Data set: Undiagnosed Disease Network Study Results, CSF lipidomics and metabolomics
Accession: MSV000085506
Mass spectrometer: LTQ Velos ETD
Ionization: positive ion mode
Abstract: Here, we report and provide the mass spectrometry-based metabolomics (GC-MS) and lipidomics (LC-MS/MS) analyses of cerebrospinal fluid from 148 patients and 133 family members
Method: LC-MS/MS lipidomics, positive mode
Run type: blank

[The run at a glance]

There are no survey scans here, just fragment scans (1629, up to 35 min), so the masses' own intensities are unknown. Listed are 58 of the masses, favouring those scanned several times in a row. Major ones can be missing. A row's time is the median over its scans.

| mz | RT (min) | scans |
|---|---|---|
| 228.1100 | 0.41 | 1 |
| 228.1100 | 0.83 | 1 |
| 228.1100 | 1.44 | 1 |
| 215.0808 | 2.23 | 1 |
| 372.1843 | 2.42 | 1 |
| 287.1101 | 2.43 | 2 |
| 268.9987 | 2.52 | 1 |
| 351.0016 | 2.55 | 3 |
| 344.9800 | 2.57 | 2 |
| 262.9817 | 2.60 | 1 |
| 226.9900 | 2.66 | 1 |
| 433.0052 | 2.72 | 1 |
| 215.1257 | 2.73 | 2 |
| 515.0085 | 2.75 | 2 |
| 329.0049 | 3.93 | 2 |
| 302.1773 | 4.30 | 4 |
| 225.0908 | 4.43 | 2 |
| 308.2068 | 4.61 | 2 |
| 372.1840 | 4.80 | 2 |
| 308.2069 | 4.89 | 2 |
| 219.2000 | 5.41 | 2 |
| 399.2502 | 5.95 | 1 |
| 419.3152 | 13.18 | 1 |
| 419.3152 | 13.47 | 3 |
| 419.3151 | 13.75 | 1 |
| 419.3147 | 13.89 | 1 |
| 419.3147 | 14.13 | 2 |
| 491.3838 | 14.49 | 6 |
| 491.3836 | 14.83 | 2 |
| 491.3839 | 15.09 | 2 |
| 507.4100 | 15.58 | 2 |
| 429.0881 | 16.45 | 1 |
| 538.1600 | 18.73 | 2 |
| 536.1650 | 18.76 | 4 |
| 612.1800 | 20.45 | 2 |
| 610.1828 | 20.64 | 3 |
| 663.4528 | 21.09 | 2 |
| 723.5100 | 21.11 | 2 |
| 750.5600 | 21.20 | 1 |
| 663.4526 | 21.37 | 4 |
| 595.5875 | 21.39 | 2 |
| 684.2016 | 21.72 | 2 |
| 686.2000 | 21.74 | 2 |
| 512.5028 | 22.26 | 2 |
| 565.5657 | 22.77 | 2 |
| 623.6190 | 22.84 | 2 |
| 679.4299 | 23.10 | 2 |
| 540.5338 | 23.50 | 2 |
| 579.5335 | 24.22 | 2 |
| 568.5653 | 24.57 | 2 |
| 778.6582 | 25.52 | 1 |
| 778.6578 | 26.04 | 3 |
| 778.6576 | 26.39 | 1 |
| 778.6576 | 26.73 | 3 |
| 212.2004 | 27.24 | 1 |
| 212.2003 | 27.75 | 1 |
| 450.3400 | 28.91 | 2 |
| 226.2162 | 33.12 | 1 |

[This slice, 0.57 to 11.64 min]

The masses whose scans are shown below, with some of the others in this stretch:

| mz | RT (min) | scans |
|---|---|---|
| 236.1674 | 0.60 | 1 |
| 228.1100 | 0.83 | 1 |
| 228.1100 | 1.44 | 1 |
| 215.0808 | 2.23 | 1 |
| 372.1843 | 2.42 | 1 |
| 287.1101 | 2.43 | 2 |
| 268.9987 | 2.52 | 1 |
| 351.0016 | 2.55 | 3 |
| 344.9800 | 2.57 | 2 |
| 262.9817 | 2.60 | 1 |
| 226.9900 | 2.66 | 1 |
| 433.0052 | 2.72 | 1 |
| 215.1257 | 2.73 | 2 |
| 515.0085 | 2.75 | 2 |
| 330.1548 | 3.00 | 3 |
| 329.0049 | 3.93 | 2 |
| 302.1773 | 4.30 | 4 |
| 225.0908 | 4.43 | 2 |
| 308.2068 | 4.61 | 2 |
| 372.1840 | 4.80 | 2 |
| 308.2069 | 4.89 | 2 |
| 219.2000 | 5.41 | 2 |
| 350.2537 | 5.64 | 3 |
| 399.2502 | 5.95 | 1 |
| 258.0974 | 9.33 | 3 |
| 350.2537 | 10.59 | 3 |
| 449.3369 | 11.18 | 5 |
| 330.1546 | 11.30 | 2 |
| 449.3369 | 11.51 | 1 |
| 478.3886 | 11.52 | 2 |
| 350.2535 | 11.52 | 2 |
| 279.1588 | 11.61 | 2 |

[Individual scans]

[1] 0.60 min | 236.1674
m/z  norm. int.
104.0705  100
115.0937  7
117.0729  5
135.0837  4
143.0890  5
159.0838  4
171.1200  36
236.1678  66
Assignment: Candidate ion formulas, none certain: C11H26NO2S+, score 0.76. If right, neutral C11H25NO2S, [M+H]+. Assuming C11H26NO2S+: fragments: 171.1200 C10H19S+, 159.0838 C8H15OS+, 143.0890 C8H15S+, 117.0729 C6H13S+, 104.0705 C4H10NO2+.

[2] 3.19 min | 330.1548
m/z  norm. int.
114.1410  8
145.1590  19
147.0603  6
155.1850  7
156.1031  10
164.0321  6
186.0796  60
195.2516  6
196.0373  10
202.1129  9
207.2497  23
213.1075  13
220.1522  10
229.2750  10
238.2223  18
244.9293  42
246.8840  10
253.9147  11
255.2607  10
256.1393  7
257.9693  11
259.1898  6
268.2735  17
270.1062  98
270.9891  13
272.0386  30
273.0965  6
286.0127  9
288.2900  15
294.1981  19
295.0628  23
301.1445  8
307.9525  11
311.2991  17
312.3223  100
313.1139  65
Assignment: Fragments with one fitting formula: 156.1031 C8H14NO2+, 145.1590 C9H21O+.

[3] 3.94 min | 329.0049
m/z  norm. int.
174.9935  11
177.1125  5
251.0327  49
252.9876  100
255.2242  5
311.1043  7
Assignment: C10H14KN2O4S2+; most likely C10H14N2O4S2 as [M+K]+. No structure assigned. This scan alone may not settle the call.
Annotated peaks:
252.9876 = C8H10KN2OS2+ (loss of C2H4O3)
174.9935 = C3H8KN2O2S+

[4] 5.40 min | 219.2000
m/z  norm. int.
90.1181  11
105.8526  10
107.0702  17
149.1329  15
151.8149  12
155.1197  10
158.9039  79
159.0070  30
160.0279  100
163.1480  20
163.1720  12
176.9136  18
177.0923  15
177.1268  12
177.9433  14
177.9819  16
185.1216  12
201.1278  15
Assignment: Fragments with one fitting formula: 149.1329 C11H17+.

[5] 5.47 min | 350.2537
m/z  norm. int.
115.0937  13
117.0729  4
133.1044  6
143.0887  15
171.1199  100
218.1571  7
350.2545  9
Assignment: Candidate ion formulas, none certain: C21H36NOS+, score 0.39.

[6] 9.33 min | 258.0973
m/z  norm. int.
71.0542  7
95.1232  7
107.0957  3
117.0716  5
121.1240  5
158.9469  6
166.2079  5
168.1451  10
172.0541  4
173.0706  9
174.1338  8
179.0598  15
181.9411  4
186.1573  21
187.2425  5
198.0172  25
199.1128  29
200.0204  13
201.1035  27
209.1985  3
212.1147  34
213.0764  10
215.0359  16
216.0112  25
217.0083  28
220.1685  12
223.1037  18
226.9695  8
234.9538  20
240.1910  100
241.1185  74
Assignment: Neutral losses: CH3NO to 213.0764. Fragments with one fitting formula: 174.1338 C6H16N5O+.

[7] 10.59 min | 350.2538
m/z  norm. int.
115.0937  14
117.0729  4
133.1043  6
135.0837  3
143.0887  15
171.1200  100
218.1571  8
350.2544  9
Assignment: Candidate ion formulas, none certain: C21H36NOS+, score 0.34.

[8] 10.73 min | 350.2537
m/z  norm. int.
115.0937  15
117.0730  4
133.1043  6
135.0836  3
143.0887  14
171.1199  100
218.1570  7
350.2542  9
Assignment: Candidate ion formulas, none certain: C21H36NOS+, score 0.33.

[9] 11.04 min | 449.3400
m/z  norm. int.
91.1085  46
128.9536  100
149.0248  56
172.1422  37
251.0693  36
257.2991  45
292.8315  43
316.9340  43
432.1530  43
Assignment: Best ion formula, uncertain: C26H45N2O4+. This scan alone may not settle the call.

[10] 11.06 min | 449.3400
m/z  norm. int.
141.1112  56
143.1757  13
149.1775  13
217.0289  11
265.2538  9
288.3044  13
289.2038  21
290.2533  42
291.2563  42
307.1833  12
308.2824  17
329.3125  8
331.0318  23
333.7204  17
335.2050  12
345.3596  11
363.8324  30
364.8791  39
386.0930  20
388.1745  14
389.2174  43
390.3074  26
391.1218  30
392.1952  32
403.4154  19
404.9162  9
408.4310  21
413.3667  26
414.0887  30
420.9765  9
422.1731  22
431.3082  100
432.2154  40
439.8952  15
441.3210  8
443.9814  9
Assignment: Best ion formula, uncertain: C26H45N2O4+. This scan alone may not settle the call. Much of the strong signal is not assigned to this ion.

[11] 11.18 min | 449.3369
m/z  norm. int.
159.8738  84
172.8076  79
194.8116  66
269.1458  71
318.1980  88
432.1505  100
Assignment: Best ion formula, uncertain: C26H45N2O4+. This scan alone may not settle the call.

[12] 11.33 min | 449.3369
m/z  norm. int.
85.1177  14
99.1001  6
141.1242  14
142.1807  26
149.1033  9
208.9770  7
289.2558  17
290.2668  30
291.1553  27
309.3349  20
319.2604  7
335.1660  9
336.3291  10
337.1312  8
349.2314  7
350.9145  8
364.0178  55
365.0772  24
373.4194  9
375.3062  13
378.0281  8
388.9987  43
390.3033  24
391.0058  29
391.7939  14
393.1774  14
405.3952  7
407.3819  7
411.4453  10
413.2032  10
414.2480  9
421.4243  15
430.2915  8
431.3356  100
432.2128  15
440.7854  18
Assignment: Best ion formula, uncertain: C26H45N2O4+. This scan alone may not settle the call. Much of the strong signal is not assigned to this ion.

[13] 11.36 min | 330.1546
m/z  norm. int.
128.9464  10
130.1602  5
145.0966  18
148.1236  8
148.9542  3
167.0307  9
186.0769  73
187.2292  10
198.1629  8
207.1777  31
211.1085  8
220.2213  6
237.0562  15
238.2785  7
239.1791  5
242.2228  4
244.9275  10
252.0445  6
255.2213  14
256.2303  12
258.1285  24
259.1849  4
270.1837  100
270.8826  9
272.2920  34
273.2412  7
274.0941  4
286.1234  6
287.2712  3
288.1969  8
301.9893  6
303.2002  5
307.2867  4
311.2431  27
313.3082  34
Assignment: Fragments with one fitting formula: 145.0966 C6H13N2O2+, 130.1602 C8H20N+.

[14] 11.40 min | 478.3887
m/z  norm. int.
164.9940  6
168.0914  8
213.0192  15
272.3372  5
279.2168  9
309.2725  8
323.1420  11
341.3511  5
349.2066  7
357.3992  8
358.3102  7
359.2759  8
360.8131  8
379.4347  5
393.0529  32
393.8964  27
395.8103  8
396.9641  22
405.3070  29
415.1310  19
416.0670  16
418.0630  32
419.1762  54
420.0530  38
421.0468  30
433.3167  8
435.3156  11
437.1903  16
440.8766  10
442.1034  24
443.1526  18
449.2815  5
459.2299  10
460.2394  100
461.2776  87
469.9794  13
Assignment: Best ion formula, uncertain: C29H52NO4+. Much of the strong signal is not assigned to this ion.

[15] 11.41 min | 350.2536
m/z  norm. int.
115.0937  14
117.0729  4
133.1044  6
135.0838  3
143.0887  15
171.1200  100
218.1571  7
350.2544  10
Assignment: Candidate ion formulas, none certain: C21H36NOS+, score 0.35.

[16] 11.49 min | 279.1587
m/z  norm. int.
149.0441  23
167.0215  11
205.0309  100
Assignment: The ion is C16H23O4+. This scan alone may not settle the call. Much of the strong signal is not assigned to this ion.

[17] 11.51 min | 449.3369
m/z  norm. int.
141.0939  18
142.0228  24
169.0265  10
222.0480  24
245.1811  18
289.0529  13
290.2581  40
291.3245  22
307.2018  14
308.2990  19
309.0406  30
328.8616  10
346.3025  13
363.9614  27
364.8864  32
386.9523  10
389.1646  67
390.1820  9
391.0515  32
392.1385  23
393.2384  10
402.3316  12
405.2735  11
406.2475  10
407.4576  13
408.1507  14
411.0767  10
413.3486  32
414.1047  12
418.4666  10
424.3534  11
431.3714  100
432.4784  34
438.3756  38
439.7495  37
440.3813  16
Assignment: Best ion formula, uncertain: C26H45N2O4+. This scan alone may not settle the call. Much of the strong signal is not assigned to this ion.

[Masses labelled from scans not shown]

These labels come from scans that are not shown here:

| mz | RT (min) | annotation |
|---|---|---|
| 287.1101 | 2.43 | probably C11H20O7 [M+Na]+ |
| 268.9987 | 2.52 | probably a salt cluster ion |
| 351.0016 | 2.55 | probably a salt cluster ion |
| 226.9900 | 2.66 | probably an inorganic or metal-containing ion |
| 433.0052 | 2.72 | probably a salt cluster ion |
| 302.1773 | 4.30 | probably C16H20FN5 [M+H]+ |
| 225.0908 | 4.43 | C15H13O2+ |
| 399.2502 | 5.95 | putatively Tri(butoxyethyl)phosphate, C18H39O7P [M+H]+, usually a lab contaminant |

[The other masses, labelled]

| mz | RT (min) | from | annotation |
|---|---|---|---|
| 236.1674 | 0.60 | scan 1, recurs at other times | no label (perhaps background, or a peak's tail) |
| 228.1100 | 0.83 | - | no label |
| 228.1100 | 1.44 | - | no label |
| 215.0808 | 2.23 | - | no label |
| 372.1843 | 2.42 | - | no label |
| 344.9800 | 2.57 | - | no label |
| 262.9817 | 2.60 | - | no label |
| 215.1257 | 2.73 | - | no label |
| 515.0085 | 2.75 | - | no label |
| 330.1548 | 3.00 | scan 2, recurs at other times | no label (perhaps background, or a peak's tail) |
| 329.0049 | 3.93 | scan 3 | probably C10H14N2O4S2 [M+K]+ |
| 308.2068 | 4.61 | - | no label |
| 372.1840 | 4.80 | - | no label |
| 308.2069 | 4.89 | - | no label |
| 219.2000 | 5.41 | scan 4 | no label |
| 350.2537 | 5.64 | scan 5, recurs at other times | no label (perhaps background, or a peak's tail) |
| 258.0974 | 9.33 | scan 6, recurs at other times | no label (perhaps background, or a peak's tail) |
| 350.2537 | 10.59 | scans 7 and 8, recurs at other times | no label (perhaps background, or a peak's tail) |
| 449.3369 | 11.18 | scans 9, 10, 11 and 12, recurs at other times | tentatively C26H45N2O4+ (perhaps background, or a peak's tail) |
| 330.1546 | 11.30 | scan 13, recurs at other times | no label (perhaps background, or a peak's tail) |
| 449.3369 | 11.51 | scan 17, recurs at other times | tentatively C26H45N2O4+ (the spectrum may be mixed) (perhaps background, or a peak's tail) |
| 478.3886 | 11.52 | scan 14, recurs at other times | tentatively C29H52NO4+ (the spectrum may be mixed) (perhaps background, or a peak's tail) |
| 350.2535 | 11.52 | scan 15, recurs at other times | no label (perhaps background, or a peak's tail) |
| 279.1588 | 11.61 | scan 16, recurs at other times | probably C16H23O4+ (the spectrum may be mixed) (perhaps background, or a peak's tail) |